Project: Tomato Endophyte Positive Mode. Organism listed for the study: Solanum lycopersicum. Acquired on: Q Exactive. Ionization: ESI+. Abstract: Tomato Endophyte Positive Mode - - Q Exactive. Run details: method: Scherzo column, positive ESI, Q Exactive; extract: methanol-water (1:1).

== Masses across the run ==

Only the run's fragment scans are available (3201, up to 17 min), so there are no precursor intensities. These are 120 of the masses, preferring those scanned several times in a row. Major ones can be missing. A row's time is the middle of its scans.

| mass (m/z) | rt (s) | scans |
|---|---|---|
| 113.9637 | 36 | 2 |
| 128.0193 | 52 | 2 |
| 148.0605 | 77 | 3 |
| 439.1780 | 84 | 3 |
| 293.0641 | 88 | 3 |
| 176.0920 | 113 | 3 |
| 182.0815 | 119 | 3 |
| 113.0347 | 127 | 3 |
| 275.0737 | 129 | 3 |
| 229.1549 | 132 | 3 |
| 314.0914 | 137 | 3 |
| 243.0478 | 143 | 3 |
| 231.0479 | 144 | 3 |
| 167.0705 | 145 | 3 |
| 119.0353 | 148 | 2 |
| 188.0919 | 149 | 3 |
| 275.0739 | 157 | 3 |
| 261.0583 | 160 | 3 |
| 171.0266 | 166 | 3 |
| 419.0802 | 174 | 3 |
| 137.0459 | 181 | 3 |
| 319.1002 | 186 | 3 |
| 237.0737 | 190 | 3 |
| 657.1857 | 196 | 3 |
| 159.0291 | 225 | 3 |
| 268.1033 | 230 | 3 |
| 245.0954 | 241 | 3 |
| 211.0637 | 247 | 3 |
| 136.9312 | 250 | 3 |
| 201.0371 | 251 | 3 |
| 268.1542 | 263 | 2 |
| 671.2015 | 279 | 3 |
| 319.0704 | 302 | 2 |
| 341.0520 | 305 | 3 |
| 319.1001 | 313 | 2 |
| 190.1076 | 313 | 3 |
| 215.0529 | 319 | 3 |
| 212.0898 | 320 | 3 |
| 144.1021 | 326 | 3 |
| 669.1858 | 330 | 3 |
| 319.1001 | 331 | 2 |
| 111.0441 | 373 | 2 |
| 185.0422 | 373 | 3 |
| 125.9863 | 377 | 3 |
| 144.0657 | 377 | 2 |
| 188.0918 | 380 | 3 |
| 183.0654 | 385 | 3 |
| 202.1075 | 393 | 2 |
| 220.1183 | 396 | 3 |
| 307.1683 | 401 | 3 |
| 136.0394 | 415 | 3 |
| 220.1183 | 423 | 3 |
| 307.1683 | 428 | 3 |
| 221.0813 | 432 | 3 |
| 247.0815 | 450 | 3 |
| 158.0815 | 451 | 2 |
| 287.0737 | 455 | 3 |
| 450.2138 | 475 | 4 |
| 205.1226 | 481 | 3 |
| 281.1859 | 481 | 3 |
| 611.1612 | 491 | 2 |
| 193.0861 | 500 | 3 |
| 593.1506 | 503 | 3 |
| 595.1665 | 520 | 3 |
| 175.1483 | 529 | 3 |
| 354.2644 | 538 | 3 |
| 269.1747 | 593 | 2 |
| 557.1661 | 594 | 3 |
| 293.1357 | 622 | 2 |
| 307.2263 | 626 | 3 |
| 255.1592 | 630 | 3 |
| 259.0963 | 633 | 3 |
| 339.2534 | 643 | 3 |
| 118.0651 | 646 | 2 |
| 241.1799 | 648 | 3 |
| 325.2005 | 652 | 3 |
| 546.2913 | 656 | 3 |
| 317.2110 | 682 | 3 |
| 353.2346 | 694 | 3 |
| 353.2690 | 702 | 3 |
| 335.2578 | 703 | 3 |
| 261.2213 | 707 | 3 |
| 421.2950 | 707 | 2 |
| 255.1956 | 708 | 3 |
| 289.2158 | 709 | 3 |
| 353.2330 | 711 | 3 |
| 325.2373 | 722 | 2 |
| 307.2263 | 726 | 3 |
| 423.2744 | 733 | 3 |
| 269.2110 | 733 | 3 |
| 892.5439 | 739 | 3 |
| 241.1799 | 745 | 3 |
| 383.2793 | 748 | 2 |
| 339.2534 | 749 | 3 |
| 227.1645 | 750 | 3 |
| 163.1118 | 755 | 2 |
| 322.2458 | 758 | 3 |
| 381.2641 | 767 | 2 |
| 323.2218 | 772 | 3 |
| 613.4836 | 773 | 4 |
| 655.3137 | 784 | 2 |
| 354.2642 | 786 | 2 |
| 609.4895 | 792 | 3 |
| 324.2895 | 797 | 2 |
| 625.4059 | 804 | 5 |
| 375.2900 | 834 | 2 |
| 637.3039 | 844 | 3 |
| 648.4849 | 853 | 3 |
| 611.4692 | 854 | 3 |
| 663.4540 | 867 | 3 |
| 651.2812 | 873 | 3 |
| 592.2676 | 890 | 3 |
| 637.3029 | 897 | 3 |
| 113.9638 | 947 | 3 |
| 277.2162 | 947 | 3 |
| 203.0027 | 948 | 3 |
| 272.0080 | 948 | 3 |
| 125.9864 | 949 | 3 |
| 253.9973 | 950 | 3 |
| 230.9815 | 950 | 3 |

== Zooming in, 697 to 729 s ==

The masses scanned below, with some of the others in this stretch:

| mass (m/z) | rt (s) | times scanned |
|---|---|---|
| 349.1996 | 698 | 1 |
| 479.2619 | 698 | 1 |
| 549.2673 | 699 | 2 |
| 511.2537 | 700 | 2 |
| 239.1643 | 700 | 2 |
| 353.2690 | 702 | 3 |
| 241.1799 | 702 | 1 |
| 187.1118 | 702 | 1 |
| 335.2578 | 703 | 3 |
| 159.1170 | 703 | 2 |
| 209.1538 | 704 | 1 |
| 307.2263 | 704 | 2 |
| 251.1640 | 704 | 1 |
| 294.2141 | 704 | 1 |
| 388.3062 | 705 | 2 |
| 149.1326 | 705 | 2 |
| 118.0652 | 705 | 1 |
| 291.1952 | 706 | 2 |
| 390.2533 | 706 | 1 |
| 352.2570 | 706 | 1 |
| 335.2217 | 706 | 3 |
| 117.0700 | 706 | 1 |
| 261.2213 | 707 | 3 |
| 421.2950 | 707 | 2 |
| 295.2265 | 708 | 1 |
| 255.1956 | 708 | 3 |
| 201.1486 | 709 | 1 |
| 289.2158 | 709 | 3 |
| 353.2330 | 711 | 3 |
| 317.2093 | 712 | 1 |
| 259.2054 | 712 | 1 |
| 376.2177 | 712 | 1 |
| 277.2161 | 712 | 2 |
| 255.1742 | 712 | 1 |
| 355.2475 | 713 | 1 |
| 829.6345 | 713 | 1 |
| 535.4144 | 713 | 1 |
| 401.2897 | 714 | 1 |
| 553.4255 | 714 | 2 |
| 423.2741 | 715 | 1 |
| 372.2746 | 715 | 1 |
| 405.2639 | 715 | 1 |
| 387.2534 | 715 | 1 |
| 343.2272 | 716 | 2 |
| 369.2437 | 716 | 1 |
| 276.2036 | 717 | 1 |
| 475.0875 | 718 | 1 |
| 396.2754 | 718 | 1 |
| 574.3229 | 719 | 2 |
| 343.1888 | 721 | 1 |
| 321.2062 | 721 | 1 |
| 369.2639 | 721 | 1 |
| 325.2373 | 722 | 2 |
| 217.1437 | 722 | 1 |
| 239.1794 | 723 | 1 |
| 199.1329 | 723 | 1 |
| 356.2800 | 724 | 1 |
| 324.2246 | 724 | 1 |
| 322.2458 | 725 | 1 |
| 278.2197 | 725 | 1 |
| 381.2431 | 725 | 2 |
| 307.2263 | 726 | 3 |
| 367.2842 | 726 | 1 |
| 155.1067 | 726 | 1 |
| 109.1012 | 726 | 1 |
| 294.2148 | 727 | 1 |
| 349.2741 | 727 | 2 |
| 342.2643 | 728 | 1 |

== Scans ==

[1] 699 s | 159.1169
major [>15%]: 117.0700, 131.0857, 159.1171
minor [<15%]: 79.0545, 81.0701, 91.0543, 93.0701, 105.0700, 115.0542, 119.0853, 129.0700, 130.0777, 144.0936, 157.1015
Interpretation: Ion formula C12H15+; adduct and structure open. Confidence 1.00.
Assigned peaks: 79.0545 C6H7+; 81.0701 C6H9+; 91.0543 C7H7+; 93.0701 C7H9+; 105.0700 C8H9+; 117.0700 C9H9+; 129.0700 C10H9+; 131.0857 C10H11+; 159.1171 precursor

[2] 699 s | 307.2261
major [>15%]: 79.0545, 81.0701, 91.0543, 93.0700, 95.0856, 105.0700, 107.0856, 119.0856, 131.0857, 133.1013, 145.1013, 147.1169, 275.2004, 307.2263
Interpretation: Ion formula C19H31O3+; adduct and structure open. Confidence 1.00.
Assigned peaks: 79.0545 C6H7+; 81.0701 C6H9+; 91.0543 C7H7+; 93.0700 C7H9+; 95.0856 C7H11+; 105.0700 C8H9+; 107.0856 C8H11+; 119.0856 C9H11+; 131.0857 C10H11+; 133.1013 C10H13+; 145.1013 C11H13+; 147.1169 C11H15+; 275.2004 C18H27O2+; 307.2263 precursor

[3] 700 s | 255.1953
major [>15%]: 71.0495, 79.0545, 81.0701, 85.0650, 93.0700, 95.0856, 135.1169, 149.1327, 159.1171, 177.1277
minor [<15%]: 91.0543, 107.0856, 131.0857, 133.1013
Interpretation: Ion formula C15H27O3+; adduct and structure open. Confidence 0.99.
Assigned peaks: 71.0495 C4H7O+; 79.0545 C6H7+; 81.0701 C6H9+; 85.0650 C5H9O+; 91.0543 C7H7+; 93.0700 C7H9+; 95.0856 C7H11+; 107.0856 C8H11+; 131.0857 C10H11+; 133.1013 C10H13+; 135.1169 C10H15+; 149.1327 C11H17+; 159.1171 C12H15+; 177.1277 C12H17O+

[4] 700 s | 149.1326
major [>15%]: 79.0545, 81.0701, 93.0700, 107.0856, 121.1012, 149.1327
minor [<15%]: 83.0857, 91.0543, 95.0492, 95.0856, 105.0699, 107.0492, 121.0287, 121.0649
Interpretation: Ion formula C11H17+; adduct and structure open. Confidence 1.00.
Assigned peaks: 79.0545 C6H7+; 81.0701 C6H9+; 83.0857 C6H11+; 91.0543 C7H7+; 93.0700 C7H9+; 95.0856 C7H11+; 105.0699 C8H9+; 107.0856 C8H11+; 149.1327 precursor

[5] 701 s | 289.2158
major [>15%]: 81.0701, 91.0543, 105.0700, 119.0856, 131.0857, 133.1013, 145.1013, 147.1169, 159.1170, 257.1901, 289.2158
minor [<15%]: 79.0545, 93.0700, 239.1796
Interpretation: Ion formula C19H29O2+; adduct and structure open. Confidence 1.00.
Assigned peaks: 79.0545 C6H7+; 81.0701 C6H9+; 91.0543 C7H7+; 93.0700 C7H9+; 105.0700 C8H9+; 119.0856 C9H11+; 131.0857 C10H11+; 133.1013 C10H13+; 145.1013 C11H13+; 147.1169 C11H15+; 159.1170 C12H15+; 239.1796 C18H23+; 257.1901 C18H25O+; 289.2158 precursor

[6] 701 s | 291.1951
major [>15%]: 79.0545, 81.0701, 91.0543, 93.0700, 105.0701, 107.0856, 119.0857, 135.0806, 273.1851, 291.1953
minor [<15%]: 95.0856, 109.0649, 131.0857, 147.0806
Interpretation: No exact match. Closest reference: 8-[3-oxo-2-[(E)-pent-2-enyl]cyclopenten-1-yl]octanoic acid, CCC=CCC1=C(CCCCCCCC(=O)O)CCC1=O ([M+H]+ 293.2111), shifted by -2.0157 (-H2). Formula C18H26O3, [M+H]+. Suggests two fewer hydrogens (one more ring or double bond). The formula is firmer than the structure.
Assigned peaks: 79.0545 C6H7+; 81.0701 C6H9+; 91.0543 C7H7+; 93.0700 C7H9+; 95.0856 C7H11+; 105.0701 C8H9+; 107.0856 C8H11+; 109.0649 C7H9O+; 119.0857 C9H11+; 131.0857 C10H11+; 135.0806 C9H11O+; 147.0806 C10H11O+; 273.1851 C18H25O2+; 291.1953 precursor

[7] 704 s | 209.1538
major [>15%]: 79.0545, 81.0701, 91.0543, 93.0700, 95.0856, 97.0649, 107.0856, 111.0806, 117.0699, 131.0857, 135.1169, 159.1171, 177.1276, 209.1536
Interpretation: Ion formula C13H21O2+; adduct and structure open. Confidence 1.00.
Assigned peaks: 79.0545 C6H7+; 81.0701 C6H9+; 91.0543 C7H7+; 93.0700 C7H9+; 95.0856 C7H11+; 97.0649 C6H9O+; 107.0856 C8H11+; 111.0806 C7H11O+; 131.0857 C10H11+; 135.1169 C10H15+; 159.1171 C12H15+; 177.1276 C12H17O+; 209.1536 precursor

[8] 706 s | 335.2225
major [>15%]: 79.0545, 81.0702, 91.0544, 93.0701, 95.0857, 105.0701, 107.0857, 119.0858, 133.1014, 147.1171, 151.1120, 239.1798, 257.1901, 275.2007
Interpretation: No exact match. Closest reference: FA 18:2;O3 ([M+H-2H2O]+ 293.2111), shifted by +42.0106 (+C2H2O). Ion formula C20H31O4+. Suggests an acetyl group added. The scaffold is a hypothesis.
Assigned peaks: 79.0545 C6H7+; 81.0702 C6H9+; 91.0544 C7H7+; 93.0701 C7H9+; 95.0857 C7H11+; 105.0701 C8H9+; 107.0857 C8H11+; 119.0858 C9H11+; 133.1014 C10H13+; 147.1171 C11H15+; 151.1120 C10H15O+; 239.1798 C18H23+; 257.1901 C18H25O+; 275.2007 C18H27O2+

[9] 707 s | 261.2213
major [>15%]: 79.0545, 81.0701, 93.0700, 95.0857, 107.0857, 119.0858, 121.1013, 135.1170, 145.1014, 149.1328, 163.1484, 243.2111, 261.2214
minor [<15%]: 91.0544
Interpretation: Ion formula C18H29O+; adduct and structure open. Confidence 1.00.
Assigned peaks: 79.0545 C6H7+; 81.0701 C6H9+; 91.0544 C7H7+; 93.0700 C7H9+; 95.0857 C7H11+; 107.0857 C8H11+; 119.0858 C9H11+; 135.1170 C10H15+; 145.1014 C11H13+; 149.1328 C11H17+; 163.1484 C12H19+; 243.2111 C18H27+; 261.2214 precursor

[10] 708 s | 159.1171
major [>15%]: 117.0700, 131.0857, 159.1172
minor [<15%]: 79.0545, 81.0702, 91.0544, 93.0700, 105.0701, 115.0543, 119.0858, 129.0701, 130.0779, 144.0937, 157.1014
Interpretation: Ion formula C12H15+; adduct and structure open. Confidence 1.00.
Assigned peaks: 79.0545 C6H7+; 81.0702 C6H9+; 91.0544 C7H7+; 93.0700 C7H9+; 105.0701 C8H9+; 117.0700 C9H9+; 129.0701 C10H9+; 131.0857 C10H11+; 159.1172 precursor

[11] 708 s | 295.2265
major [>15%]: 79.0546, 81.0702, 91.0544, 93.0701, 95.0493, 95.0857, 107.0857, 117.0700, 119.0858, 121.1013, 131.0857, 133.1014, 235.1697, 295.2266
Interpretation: Ion formula C18H31O3+; adduct and structure open. Confidence 1.00.
Assigned peaks: 79.0546 C6H7+; 81.0702 C6H9+; 91.0544 C7H7+; 93.0701 C7H9+; 95.0493 C6H7O+; 95.0857 C7H11+; 107.0857 C8H11+; 117.0700 C9H9+; 119.0858 C9H11+; 131.0857 C10H11+; 133.1014 C10H13+; 235.1697 C15H23O2+; 295.2266 precursor

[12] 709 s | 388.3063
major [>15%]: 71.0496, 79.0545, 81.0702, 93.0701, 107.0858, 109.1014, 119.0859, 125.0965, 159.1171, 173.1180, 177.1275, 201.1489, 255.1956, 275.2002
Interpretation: Likely formula C21H38O5 ([M+NH4]+, ion C21H42NO5+). Confidence 0.80.
Assigned peaks: 71.0496 C4H7O+; 79.0545 C6H7+; 81.0702 C6H9+; 93.0701 C7H9+; 107.0858 C8H11+; 109.1014 C8H13+; 119.0859 C9H11+; 125.0965 C8H13O+; 159.1171 C12H15+; 173.1180 C9H17O3+; 177.1275 C12H17O+; 201.1489 C11H21O3+; 255.1956 C15H27O3+; 275.2002 C18H27O2+

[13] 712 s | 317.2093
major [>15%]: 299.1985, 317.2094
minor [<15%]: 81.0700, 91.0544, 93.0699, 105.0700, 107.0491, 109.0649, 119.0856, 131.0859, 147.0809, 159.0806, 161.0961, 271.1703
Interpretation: Ion formula probably C18H30NaO3+. Confidence 0.59.
Assigned peaks: 81.0700 C6H9+; 91.0544 C7H7+; 93.0699 C7H9+; 105.0700 C8H9+; 107.0491 C7H7O+; 109.0649 C7H9O+; 119.0856 C9H11+; 131.0859 C10H11+; 147.0809 C10H11O+; 159.0806 C11H11O+; 161.0961 C11H13O+; 299.1985 C18H28NaO2+; 317.2094 precursor

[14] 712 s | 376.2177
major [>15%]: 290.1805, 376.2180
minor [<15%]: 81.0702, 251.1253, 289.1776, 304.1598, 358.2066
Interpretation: Ion formula probably C20H32NaO5+. The selected precursor is its M+1 isotope peak.

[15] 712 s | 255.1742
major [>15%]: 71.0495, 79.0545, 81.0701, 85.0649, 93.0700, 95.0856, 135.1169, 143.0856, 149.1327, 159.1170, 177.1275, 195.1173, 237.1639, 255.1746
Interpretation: Ion formula C18H23O+; adduct and structure open. Confidence 1.00.
Assigned peaks: 71.0495 C4H7O+; 79.0545 C6H7+; 81.0701 C6H9+; 85.0649 C5H9O+; 93.0700 C7H9+; 95.0856 C7H11+; 135.1169 C10H15+; 143.0856 C11H11+; 149.1327 C11H17+; 159.1170 C12H15+; 177.1275 C12H17O+; 195.1173 C15H15+; 237.1639 C18H21+; 255.1746 precursor

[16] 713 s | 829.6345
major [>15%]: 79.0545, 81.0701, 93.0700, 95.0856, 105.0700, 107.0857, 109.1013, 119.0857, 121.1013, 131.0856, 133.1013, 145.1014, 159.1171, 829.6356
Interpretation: Likely formula C27H42O3 ([2M+H]+, ion C54H85O6+). Another ion of the same compound would help confirm this. Confidence 0.70.
Assigned peaks: 79.0545 C6H7+; 81.0701 C6H9+; 93.0700 C7H9+; 95.0856 C7H11+; 105.0700 C8H9+; 107.0857 C8H11+; 109.1013 C8H13+; 119.0857 C9H11+; 131.0856 C10H11+; 133.1013 C10H13+; 145.1014 C11H13+; 159.1171 C12H15+; 829.6356 precursor

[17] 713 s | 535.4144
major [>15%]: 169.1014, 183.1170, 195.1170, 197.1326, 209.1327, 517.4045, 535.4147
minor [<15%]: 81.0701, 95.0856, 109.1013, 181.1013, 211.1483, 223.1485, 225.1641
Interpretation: Ion formula C36H55O3+; adduct and structure open. Confidence 0.99.
Assigned peaks: 81.0701 C6H9+; 95.0856 C7H11+; 109.1013 C8H13+; 169.1014 C13H13+; 181.1013 C14H13+; 183.1170 C14H15+; 195.1170 C15H15+; 197.1326 C15H17+; 209.1327 C16H17+; 211.1483 C16H19+; 223.1485 C17H19+; 225.1641 C17H21+; 517.4045 C36H53O2+; 535.4147 precursor

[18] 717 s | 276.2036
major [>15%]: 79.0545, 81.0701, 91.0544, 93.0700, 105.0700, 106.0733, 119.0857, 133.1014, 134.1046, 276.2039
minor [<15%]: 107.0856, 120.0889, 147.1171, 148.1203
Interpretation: Ion formula C18H27O2+; adduct and structure open. The selected precursor is its M+1 isotope peak. Confidence 0.94.

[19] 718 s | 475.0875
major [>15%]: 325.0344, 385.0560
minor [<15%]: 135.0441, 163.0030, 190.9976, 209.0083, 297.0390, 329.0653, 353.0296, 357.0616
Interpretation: Ion formula C22H19O12+; adduct and structure open. Confidence 0.97.
Assigned peaks: 209.0083 C9H5O6+; 297.0390 C16H9O6+; 325.0344 C17H9O7+; 385.0560 C19H13O9+

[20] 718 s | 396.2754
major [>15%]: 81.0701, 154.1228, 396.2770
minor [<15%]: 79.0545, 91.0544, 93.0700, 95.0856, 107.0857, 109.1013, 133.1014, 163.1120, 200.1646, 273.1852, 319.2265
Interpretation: Ion formula probably C22H38NO5+. The call may need more than this one scan. Confidence 0.56.
Assigned peaks: 79.0545 C6H7+; 81.0701 C6H9+; 91.0544 C7H7+; 93.0700 C7H9+; 95.0856 C7H11+; 107.0857 C8H11+; 109.1013 C8H13+; 133.1014 C10H13+; 154.1228 C9H16NO+; 163.1120 C11H15O+; 200.1646 C11H22NO2+; 319.2265 C20H31O3+; 396.2770 precursor

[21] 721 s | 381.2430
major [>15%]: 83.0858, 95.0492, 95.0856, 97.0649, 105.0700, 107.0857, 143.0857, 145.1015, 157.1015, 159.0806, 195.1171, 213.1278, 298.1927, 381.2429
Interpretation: Ion formula C25H33O3+; adduct and structure open. Confidence 0.98.
Assigned peaks: 83.0858 C6H11+; 95.0492 C6H7O+; 95.0856 C7H11+; 97.0649 C6H9O+; 105.0700 C8H9+; 107.0857 C8H11+; 143.0857 C11H11+; 145.1015 C11H13+; 157.1015 C12H13+; 159.0806 C11H11O+; 195.1171 C15H15+; 213.1278 C15H17O+; 298.1927 C20H26O2+•; 381.2429 precursor

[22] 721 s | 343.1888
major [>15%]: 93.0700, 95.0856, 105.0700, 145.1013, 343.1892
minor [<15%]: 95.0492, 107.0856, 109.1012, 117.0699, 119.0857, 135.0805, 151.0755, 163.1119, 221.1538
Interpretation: Ion formula C19H28NaO4+; adduct and structure open. Another ion of the same compound would help confirm this. Confidence 0.97.
Assigned peaks: 93.0700 C7H9+; 95.0492 C6H7O+; 95.0856 C7H11+; 105.0700 C8H9+; 107.0856 C8H11+; 109.1012 C8H13+; 117.0699 C9H9+; 119.0857 C9H11+; 135.0805 C9H11O+; 145.1013 C11H13+; 151.0755 C9H11O2+; 163.1119 C11H15O+; 221.1538 C14H21O2+; 343.1892 precursor

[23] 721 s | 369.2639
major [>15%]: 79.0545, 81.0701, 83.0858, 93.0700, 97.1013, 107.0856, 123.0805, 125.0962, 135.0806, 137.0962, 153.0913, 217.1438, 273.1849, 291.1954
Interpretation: Likely formula C21H36O5 ([M+H]+, ion C21H37O5+). Confidence 0.85.
Assigned peaks: 79.0545 C6H7+; 81.0701 C6H9+; 83.0858 C6H11+; 93.0700 C7H9+; 97.1013 C7H13+; 107.0856 C8H11+; 123.0805 C8H11O+; 125.0962 C8H13O+; 135.0806 C9H11O+; 137.0962 C9H13O+; 153.0913 C9H13O2+; 217.1438 C11H21O4+; 273.1849 C18H25O2+; 291.1954 C18H27O3+

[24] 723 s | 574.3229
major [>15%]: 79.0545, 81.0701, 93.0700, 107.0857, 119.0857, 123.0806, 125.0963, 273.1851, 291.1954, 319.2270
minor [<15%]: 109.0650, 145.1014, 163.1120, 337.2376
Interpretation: Likely formula C28H44O11 ([M+NH4]+, ion C28H48NO11+). Confidence 0.83.
Assigned peaks: 79.0545 C6H7+; 81.0701 C6H9+; 93.0700 C7H9+; 107.0857 C8H11+; 109.0650 C7H9O+; 119.0857 C9H11+; 123.0806 C8H11O+; 125.0963 C8H13O+; 145.1014 C11H13+; 163.1120 C11H15O+; 273.1851 C18H25O2+; 291.1954 C18H27O3+; 319.2270 C20H31O3+; 337.2376 C20H33O4+

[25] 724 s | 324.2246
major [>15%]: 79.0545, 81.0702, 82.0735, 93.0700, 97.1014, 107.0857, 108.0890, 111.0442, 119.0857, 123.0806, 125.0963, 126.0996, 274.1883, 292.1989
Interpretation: Losses from the precursor: CH4O to 292.1989. Fragments with one fitting formula: 125.0963 C8H13O+, 123.0806 C8H11O+, 119.0857 C9H11+, 111.0442 C6H7O2+, 107.0857 C8H11+, 97.1014 C7H13+, 93.0700 C7H9+, 81.0702 C6H9+, 79.0545 C6H7+.

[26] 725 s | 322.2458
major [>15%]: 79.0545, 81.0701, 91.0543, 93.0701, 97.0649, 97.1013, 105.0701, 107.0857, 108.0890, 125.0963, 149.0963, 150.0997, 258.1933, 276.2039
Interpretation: Ion formula C20H33O3+; adduct and structure open. The selected precursor is its M+1 isotope peak. Confidence 0.98.

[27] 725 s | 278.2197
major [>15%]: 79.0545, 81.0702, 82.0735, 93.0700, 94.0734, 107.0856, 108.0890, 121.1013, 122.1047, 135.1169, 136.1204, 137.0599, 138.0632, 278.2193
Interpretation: Ion formula C18H29O2+; adduct and structure open. The selected precursor is its M+1 isotope peak. Confidence 0.98.

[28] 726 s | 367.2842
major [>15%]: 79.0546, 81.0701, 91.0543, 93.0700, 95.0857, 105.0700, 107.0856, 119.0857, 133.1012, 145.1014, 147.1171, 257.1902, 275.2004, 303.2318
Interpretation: Likely formula C22H38O4 ([M+H]+, ion C22H39O4+). Confidence 0.74.
Assigned peaks: 79.0546 C6H7+; 81.0701 C6H9+; 91.0543 C7H7+; 93.0700 C7H9+; 95.0857 C7H11+; 105.0700 C8H9+; 107.0856 C8H11+; 119.0857 C9H11+; 133.1012 C10H13+; 145.1014 C11H13+; 147.1171 C11H15+; 303.2318 C20H31O2+

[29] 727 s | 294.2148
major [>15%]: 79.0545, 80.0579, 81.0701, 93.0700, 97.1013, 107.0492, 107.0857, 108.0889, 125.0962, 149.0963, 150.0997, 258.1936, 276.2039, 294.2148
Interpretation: Ion formula C18H29O3+; adduct and structure open. The selected precursor is its M+1 isotope peak.

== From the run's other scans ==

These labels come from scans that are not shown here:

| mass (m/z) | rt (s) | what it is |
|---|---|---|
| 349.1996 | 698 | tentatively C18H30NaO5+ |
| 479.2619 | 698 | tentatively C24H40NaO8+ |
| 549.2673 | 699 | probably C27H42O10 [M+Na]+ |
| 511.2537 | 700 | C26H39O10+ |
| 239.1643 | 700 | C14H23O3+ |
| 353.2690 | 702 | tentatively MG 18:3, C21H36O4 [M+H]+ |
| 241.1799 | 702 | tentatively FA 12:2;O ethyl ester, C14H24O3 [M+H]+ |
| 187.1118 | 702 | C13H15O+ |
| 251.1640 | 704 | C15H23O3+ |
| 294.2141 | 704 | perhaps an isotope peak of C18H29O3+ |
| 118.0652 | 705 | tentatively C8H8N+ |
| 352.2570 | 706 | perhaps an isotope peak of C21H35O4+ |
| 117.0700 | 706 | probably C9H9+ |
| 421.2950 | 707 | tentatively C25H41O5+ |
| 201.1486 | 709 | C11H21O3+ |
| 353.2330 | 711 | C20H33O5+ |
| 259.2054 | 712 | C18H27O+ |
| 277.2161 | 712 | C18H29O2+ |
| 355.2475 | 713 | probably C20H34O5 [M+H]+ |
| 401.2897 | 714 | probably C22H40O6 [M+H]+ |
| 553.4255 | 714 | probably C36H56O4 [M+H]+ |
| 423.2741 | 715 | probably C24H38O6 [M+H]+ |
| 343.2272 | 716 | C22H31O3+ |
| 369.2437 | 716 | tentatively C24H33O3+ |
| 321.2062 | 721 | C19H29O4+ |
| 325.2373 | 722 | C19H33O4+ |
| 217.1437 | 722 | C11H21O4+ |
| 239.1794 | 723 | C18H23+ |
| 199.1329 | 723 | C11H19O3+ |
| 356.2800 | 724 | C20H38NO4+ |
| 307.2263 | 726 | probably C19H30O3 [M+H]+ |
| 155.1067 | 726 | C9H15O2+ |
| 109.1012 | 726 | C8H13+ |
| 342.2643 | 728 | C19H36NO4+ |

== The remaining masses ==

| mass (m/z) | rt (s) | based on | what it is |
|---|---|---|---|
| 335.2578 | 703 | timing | probably [M+H-H2O]+ of the molecule that gives 353.2690 (tentatively MG 18:3) |
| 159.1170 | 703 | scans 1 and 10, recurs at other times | C12H15+ (perhaps background, or a peak's tail) |
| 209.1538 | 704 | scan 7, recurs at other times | C13H21O2+ (perhaps background, or a peak's tail) |
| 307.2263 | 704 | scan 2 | C19H31O3+ |
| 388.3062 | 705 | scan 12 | probably C21H38O5 [M+NH4]+ |
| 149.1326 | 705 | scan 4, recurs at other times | C11H17+ (perhaps background, or a peak's tail) |
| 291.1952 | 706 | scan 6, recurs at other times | probably C18H26O3 [M+H]+ (perhaps background, or a peak's tail) |
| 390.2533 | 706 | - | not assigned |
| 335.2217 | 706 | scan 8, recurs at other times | C20H31O4+ (perhaps background, or a peak's tail) |
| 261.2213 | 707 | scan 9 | C18H29O+ |
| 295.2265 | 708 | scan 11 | C18H31O3+ |
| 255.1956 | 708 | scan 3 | C15H27O3+ |
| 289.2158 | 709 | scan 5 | C19H29O2+ |
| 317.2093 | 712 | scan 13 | tentatively C18H30NaO3+ |
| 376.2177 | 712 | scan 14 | perhaps an isotope peak of C20H32NaO5+ |
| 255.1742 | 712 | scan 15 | C18H23O+ |
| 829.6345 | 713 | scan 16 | probably C27H42O3 [2M+H]+ |
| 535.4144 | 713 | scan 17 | C36H55O3+ |
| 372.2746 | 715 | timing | probably [M+NH4]+ of the molecule that gives 355.2475 (C20H34O5) |
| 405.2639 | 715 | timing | probably [M+H-H2O]+ of the molecule that gives 423.2741 (C24H38O6) |
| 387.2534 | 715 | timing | probably [M+H-2H2O]+ of the molecule that gives 423.2741 (C24H38O6) |
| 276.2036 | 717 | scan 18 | perhaps an isotope peak of C18H27O2+ |
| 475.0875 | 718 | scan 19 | C22H19O12+ |
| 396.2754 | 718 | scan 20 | tentatively C22H38NO5+ |
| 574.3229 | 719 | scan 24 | probably C28H44O11 [M+NH4]+ |
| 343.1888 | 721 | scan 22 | probably C19H28NaO4+ |
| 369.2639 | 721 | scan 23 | probably C21H36O5 [M+H]+ |
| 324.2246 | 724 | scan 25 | not assigned |
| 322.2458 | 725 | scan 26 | perhaps an isotope peak of C20H33O3+ |
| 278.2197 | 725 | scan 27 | perhaps an isotope peak of C18H29O2+ |
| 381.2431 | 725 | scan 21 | C25H33O3+ |
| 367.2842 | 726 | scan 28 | probably C22H38O4 [M+H]+ |
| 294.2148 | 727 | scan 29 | perhaps an isotope peak of C18H29O3+ |
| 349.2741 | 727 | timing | probably [M+H-H2O]+ of the molecule that gives 367.2842 (C22H38O4) |

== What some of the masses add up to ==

- At 702 s, 2 masses probably come from one molecule, tentatively MG 18:3 (C21H36O4): 353.2690 [M+H]+ and 335.2578 [M+H-H2O]+.
- At 713 s, 2 masses probably come from one molecule, C20H34O5: 355.2475 [M+H]+ and 372.2746 [M+NH4]+.
- At 715 s, 3 masses probably come from one molecule, C24H38O6: 423.2741 [M+H]+, 405.2639 [M+H-H2O]+ and 387.2534 [M+H-2H2O]+.
- At 726 s, 2 masses probably come from one molecule, C22H38O4: 367.2842 [M+H]+ and 349.2741 [M+H-H2O]+.